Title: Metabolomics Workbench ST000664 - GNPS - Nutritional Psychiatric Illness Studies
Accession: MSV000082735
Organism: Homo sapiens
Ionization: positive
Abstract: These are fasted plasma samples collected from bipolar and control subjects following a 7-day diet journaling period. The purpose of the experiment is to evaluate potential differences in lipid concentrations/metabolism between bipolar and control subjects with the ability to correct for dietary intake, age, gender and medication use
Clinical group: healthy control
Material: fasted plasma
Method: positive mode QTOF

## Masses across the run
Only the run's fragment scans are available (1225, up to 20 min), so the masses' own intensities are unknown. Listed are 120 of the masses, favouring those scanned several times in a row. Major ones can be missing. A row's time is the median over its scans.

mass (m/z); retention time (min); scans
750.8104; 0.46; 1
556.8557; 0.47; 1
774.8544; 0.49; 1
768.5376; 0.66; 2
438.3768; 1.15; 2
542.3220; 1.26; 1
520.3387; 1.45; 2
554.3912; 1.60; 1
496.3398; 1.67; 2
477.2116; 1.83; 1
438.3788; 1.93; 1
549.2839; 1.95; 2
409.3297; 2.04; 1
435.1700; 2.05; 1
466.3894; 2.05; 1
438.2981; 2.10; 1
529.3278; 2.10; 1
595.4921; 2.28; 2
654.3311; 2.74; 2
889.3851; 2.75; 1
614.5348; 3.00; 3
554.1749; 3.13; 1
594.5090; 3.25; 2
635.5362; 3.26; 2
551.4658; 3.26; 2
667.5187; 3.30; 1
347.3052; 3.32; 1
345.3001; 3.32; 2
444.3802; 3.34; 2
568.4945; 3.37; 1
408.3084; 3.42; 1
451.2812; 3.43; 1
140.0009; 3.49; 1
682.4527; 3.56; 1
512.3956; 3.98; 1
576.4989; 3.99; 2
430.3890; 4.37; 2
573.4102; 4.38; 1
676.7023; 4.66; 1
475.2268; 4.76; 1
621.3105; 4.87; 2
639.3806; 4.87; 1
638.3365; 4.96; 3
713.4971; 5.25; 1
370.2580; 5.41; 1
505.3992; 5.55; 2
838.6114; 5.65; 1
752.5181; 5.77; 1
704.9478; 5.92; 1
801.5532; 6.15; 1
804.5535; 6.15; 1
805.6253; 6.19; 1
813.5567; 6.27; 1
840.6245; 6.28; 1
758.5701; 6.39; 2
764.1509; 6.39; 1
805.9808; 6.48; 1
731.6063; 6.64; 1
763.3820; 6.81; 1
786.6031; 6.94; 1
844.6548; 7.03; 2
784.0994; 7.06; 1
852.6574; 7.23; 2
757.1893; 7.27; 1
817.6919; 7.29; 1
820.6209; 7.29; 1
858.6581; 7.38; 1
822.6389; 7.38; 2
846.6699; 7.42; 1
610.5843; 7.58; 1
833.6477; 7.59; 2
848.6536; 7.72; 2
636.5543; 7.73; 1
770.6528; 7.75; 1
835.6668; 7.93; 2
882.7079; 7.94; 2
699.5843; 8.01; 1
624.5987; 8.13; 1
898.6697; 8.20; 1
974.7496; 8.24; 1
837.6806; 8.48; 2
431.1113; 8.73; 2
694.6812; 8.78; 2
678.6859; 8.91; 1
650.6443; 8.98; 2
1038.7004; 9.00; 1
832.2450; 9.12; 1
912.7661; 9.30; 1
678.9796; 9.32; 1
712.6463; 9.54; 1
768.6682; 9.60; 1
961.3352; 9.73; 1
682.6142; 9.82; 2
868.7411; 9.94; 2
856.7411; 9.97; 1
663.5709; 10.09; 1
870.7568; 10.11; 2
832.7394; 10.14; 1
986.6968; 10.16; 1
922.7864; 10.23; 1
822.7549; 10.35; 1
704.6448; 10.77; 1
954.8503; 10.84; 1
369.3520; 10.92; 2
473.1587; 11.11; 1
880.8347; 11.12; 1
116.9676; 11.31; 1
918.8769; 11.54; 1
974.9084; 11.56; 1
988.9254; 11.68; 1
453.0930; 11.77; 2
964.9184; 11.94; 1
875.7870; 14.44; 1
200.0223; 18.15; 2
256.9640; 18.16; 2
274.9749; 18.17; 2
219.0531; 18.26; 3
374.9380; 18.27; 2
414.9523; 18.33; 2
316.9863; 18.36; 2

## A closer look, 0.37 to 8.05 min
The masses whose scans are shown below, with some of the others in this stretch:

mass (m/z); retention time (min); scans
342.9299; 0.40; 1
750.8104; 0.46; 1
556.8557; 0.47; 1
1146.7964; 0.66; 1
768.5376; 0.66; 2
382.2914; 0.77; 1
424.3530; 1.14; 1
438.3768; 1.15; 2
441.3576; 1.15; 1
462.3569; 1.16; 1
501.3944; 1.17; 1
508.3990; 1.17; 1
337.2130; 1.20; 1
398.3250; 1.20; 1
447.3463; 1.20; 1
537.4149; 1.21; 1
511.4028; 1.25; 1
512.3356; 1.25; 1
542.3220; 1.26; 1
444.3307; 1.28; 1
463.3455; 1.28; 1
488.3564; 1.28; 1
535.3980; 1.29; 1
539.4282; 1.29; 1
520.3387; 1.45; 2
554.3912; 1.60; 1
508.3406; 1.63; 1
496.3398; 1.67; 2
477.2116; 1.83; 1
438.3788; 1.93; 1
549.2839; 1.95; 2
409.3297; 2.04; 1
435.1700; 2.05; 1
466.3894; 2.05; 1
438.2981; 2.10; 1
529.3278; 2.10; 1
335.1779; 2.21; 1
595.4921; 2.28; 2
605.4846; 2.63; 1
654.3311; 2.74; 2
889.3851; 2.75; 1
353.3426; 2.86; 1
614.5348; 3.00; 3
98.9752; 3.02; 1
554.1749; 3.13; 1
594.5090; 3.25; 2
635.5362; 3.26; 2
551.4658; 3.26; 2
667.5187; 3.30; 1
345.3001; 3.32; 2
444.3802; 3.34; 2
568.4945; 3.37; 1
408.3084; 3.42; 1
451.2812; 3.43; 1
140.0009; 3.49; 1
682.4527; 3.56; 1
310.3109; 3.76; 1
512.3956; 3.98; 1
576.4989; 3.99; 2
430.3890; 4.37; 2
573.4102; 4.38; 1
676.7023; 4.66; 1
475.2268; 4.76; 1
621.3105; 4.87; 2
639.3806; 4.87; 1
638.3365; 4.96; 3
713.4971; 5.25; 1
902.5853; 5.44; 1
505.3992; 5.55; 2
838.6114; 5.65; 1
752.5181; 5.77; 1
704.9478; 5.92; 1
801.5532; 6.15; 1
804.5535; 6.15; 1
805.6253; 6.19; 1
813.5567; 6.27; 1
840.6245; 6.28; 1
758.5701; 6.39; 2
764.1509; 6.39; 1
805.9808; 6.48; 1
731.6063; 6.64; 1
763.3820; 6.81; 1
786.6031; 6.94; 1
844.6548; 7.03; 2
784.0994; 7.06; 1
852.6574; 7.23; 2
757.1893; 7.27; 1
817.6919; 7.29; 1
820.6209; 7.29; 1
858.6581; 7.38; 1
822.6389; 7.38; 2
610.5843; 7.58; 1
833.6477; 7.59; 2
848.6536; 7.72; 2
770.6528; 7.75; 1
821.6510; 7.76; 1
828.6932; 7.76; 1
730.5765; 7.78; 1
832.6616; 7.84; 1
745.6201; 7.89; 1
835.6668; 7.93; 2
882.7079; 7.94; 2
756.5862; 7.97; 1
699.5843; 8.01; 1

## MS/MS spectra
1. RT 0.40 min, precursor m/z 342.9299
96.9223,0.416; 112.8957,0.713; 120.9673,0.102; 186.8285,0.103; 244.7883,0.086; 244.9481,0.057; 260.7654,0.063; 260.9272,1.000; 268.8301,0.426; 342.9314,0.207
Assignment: Likely inorganic or metal-containing ion. Estimated probability 0.80.

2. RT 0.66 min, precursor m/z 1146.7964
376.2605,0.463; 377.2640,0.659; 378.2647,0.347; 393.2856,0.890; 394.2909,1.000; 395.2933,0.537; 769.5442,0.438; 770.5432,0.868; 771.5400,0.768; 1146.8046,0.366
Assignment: Best ion formula, uncertain: C65H113NO13P+. Estimated probability 0.60.
Peaks:
376.2605 C19H39NO4P+
378.2647 C22H36NO4+
393.2856 C20H41O7+
1146.8046 precursor

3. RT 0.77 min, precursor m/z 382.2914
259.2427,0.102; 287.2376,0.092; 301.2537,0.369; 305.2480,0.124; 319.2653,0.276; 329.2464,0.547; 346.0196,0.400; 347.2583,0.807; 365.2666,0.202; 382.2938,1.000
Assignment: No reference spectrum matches. No confident formula. Mass differences fit NH3 to 365.2666.

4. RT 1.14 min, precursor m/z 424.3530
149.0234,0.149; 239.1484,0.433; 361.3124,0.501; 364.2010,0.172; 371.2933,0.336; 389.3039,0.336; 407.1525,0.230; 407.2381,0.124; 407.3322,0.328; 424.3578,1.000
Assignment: Best ion formula, uncertain: C24H46N3O3+.

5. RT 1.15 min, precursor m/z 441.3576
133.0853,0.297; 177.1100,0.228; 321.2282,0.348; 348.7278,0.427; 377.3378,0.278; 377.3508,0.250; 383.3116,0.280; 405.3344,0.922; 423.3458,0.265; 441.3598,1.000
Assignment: Best ion formula, uncertain: C26H49O5+. This scan alone may not settle the call.

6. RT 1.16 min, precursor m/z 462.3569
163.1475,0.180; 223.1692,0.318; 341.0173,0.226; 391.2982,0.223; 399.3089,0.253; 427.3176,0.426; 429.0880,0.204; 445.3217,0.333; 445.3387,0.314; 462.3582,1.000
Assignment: Best ion formula, uncertain: C28H48NO4+.

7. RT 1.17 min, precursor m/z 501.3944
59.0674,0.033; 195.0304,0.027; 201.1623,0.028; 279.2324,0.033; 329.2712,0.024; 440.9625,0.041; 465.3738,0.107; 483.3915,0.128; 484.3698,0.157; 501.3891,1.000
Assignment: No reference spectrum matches. No confident formula. Mass differences fit NH3 to 484.3698, 2 H2O to 465.3738.

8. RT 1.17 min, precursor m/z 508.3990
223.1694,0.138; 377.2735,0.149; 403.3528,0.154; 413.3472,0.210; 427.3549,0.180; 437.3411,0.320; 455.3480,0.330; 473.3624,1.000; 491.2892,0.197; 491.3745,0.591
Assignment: Ion C30H54NO5+, likely [M+NH4]+ of C30H50O5; structure open. This scan alone may not settle the call. Estimated probability 0.84.
Peaks:
223.1694 C14H23O2+
437.3411 C30H45O2+
473.3624 C30H49O4+ (loss of H2O + NH3)
491.3745 C30H51O5+ (loss of NH3)

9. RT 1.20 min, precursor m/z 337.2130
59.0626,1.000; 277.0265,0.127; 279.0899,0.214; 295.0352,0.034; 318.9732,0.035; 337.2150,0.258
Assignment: Best ion formula, uncertain: C18H34KO3+. Another ion of the same compound would help confirm this. Some main peaks are unassigned, so the spectrum may be mixed.

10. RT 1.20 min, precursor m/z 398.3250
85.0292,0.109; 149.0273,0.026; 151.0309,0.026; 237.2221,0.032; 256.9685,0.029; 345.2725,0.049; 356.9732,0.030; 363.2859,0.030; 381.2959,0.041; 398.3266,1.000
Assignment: Best ion formula, uncertain: C23H44NO4+. This scan alone may not settle the call.

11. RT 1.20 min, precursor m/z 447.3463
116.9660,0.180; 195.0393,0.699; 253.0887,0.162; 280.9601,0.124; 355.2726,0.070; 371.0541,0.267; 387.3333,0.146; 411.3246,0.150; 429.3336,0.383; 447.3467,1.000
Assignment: Best ion formula, uncertain: C28H47O4+. Another ion of the same compound would help confirm this.

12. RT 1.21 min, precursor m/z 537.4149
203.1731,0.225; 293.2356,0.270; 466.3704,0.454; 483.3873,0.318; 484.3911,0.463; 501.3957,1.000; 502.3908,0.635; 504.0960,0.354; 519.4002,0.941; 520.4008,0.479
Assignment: Best ion formula, uncertain: C32H57O6+.

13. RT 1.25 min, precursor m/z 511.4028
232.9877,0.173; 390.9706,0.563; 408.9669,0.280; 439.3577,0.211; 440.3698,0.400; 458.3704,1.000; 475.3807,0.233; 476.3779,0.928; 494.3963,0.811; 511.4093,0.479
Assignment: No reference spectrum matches. No confident formula. Mass differences fit 2 H2O to 475.3807.

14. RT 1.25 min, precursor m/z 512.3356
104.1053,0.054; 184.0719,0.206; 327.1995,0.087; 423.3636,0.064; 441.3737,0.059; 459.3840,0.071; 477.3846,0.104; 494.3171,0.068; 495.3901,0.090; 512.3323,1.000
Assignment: The ion is C24H51NO8P+. This scan alone may not settle the call.

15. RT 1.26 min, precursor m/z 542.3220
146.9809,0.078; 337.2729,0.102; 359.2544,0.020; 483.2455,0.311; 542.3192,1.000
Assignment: The ion is C26H50NNaO7P+.

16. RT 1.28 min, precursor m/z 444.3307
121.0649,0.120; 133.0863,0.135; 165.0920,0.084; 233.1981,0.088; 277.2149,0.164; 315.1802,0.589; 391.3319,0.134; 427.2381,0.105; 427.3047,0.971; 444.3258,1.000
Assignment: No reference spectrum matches. Tentative formulas, best first: C24H46NO6+ 0.81. If right, neutral C24H42O6, [M+NH4]+. Assuming C24H46NO6+: fragment formulas: 427.3047 C24H43O6+, 315.1802 C16H27O6+, 165.0920 C10H13O2+, 121.0649 C8H9O+. Mass differences fit NH3 to 427.3047.

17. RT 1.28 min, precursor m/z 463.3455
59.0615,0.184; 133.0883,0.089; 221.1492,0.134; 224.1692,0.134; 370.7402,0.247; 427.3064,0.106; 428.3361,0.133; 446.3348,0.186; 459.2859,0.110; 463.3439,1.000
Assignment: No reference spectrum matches. No confident formula. Small ions: 59.0615 C2H7N2+.

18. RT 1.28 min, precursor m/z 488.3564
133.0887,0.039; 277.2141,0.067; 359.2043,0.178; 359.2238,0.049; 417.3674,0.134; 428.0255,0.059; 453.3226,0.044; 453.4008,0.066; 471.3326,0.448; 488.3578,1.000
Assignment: The ion is C26H50NO7+. This scan alone may not settle the call.

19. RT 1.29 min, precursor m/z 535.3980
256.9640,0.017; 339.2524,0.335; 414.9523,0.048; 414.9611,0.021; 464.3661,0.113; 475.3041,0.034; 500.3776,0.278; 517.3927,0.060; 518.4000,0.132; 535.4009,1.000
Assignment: Best ion formula, uncertain: C30H56NaO6+. Another ion of the same compound would help confirm this.

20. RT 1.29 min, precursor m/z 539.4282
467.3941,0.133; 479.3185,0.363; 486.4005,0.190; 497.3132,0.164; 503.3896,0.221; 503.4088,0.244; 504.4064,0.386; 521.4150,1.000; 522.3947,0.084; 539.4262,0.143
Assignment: Best ion formula, uncertain: C32H59O6+. This scan alone may not settle the call.

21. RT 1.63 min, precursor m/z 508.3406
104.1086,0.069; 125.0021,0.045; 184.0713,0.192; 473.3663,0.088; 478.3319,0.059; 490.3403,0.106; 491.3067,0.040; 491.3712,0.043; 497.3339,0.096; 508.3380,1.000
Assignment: The ion is C25H51NO7P+.

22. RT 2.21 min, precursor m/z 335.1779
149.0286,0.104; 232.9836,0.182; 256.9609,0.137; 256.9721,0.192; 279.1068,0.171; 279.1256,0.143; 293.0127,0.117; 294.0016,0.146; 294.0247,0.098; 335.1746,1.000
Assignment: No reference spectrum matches. No confident formula.

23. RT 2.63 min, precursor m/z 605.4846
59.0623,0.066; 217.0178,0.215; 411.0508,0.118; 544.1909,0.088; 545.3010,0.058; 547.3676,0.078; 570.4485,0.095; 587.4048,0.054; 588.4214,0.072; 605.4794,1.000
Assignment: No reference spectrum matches. No confident formula. Mass differences fit H2O + NH3 to 570.4485.

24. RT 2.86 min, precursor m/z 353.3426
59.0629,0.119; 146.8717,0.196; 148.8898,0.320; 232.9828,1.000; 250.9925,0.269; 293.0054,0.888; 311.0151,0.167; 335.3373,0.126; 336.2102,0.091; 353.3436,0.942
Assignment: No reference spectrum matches. No confident formula.

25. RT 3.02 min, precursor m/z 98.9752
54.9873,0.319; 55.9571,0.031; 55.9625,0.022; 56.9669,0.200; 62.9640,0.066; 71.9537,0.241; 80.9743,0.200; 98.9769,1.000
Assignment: Likely inorganic or metal-containing ion. Estimated probability 0.80.

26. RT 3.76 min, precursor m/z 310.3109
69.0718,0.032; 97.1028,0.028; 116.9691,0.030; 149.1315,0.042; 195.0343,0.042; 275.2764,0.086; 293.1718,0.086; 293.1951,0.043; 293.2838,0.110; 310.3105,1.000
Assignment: The ion is C20H40NO+. This scan alone may not settle the call.

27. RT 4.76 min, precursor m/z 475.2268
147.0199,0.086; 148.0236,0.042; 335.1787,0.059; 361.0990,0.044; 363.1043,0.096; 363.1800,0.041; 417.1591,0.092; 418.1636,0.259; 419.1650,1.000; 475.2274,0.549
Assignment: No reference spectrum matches. Tentative formulas, best first: C25H35N2O5S+ 0.11. Mass differences fit C4H8 to 419.1650.

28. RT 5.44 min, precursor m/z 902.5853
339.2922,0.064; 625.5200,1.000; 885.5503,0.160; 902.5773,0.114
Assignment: Best ion formula, uncertain: C45H85NNaO15+. Another ion of the same compound would help confirm this. Estimated probability 0.79.
Peaks:
339.2922 C21H39O3+
625.5200 C39H70NaO4+
902.5773 precursor

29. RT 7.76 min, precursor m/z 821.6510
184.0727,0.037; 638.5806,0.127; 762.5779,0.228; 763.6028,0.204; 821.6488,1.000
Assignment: Probably SM 41:2;O2, C46H91N2O6P, as [M+Na]+. Estimated probability 0.90.
Peaks:
762.5779 C43H82NNaO6P+ (loss of C3H9N)
763.6028 C44H85NaO6P+ (loss of C2H6N2)
821.6488 precursor

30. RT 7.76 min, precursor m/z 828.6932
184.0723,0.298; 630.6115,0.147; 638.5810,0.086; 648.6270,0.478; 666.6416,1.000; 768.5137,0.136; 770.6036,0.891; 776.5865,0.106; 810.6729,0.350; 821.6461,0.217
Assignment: Probably HexCer 42:1;O3, C48H93NO9, as [M+H]+. Estimated probability 0.75.
Peaks:
630.6115 C46H78+•
648.6270 C42H82NO3+
666.6416 C42H84NO4+

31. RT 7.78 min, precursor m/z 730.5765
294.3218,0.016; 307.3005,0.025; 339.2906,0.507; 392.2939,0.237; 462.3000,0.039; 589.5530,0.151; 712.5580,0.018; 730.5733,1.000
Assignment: Tentatively the lipid PE O-36:2 (C41H80NO7P, [M+H]+). Estimated probability 0.55.
Peaks:
307.3005 C21H39O+
339.2906 C21H39O3+
462.3000 C23H45NO6P+
730.5733 precursor

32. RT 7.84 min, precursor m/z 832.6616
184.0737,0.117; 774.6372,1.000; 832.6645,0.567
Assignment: Probably HexCer 42:2;O2, C48H91NO8, as [M+Na]+. Another ion of the same compound would help confirm this. Estimated probability 0.77.

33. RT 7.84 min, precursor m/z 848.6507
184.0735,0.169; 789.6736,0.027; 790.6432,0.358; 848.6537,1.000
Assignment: Best ion formula, uncertain: C50H91NO7P+. This scan alone may not settle the call.

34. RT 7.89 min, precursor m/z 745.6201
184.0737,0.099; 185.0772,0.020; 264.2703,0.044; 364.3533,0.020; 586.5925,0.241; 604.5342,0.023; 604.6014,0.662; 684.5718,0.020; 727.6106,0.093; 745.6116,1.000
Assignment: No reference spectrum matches. Tentative formulas, best first: C42H86N2O6P+ 0.73. If right, neutral C42H85N2O6P, [M+H]+. Assuming C42H86N2O6P+: fragment formulas: 727.6106 C42H84N2O5P+, 604.6014 C40H78NO2+, 586.5925 C40H76NO+, 264.2703 C18H34N+, 184.0737 C5H15NO4P+. Mass differences fit H2O to 727.6106, C2H8NO4P to 604.6014.

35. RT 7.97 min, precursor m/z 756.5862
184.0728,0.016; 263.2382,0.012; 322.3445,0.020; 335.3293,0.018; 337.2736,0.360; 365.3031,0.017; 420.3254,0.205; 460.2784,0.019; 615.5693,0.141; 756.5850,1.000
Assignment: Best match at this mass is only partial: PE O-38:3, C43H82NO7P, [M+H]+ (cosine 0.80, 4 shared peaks). Tentative formulas, best first: C41H84NNaO7P+ 0.09. Mass differences fit C2H8NO4P to 615.5693.

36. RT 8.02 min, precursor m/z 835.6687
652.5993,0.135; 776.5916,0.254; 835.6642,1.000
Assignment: [M+Na]+ of SM 42:2;O2, C47H93N2O6P. Estimated probability 0.95.
Peaks:
776.5916 C44H84NNaO6P+ (loss of C3H9N)
835.6642 precursor

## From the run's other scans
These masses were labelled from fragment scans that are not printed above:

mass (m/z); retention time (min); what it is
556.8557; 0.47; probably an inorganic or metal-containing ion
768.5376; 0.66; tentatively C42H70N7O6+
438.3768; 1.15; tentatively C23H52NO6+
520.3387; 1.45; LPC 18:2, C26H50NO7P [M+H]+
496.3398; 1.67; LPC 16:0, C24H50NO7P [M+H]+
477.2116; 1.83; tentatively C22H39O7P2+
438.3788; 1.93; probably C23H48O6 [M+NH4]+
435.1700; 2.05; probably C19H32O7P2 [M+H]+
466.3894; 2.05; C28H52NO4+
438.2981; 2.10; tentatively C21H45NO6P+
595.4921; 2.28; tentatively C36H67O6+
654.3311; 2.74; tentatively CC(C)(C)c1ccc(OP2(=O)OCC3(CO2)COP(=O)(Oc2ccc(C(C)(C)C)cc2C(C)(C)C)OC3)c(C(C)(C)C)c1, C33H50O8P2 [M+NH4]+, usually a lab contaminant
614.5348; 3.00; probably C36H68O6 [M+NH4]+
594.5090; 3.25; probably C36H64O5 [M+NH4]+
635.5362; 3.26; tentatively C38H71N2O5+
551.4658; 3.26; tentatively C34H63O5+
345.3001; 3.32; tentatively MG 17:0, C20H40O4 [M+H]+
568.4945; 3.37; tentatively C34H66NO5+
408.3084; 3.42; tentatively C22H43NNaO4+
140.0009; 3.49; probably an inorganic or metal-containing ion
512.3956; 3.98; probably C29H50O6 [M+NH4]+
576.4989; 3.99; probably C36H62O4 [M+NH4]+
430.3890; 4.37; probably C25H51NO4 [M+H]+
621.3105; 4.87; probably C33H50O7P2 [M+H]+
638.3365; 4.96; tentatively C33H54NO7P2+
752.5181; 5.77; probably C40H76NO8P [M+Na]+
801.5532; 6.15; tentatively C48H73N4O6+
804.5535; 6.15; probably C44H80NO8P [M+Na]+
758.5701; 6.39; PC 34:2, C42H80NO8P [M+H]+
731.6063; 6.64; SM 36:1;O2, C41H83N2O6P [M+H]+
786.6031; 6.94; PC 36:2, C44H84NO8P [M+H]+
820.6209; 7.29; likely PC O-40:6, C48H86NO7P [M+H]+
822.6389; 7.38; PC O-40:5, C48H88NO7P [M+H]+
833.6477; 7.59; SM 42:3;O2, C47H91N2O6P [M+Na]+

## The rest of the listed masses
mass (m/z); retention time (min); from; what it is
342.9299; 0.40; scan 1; probably an inorganic or metal-containing ion
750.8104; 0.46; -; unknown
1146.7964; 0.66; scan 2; tentatively C65H113NO13P+
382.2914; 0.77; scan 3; unknown
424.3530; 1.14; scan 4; tentatively C24H46N3O3+
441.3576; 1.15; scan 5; tentatively C26H49O5+
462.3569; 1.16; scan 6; tentatively C28H48NO4+
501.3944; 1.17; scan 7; unknown
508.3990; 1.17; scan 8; probably C30H50O5 [M+NH4]+
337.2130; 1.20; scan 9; tentatively C18H34KO3+ (the spectrum may be mixed)
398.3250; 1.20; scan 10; tentatively C23H44NO4+
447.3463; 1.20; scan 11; tentatively C28H47O4+
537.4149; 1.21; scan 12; tentatively C32H57O6+
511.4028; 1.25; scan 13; unknown
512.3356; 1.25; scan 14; probably C24H51NO8P+
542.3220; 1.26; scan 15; probably C26H50NNaO7P+
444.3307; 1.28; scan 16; unknown
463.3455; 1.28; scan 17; unknown
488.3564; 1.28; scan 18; probably C26H50NO7+
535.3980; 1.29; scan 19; tentatively C30H56NaO6+
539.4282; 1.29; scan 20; tentatively C32H59O6+
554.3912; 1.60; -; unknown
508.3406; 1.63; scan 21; probably C25H51NO7P+
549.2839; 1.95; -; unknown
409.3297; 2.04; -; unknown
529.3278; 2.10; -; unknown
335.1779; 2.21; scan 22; unknown
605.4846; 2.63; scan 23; unknown
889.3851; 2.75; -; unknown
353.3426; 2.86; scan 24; unknown
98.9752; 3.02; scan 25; probably an inorganic or metal-containing ion
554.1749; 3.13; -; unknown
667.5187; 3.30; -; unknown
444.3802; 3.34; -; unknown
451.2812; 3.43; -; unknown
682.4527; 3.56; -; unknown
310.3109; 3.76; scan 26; probably C20H40NO+
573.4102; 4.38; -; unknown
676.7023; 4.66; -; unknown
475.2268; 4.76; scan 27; unknown
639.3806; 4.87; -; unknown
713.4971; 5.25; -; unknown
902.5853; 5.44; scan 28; tentatively C45H85NNaO15+
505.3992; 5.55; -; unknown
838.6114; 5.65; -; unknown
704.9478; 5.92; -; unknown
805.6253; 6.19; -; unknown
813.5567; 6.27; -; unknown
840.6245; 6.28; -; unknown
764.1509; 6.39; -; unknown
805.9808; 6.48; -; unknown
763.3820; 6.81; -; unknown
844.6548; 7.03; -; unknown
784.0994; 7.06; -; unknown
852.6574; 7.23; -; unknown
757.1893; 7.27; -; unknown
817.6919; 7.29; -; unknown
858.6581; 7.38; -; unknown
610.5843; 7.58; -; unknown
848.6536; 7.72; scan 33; tentatively C50H91NO7P+
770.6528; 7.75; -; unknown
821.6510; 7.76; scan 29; likely SM 41:2;O2, C46H91N2O6P [M+Na]+
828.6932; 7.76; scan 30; likely HexCer 42:1;O3, C48H93NO9 [M+H]+
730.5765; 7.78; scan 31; tentatively PE O-36:2, C41H80NO7P [M+H]+
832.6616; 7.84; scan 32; likely HexCer 42:2;O2, C48H91NO8 [M+Na]+
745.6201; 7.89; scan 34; unknown
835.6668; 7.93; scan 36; SM 42:2;O2, C47H93N2O6P [M+Na]+
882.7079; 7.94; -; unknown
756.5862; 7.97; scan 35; unknown
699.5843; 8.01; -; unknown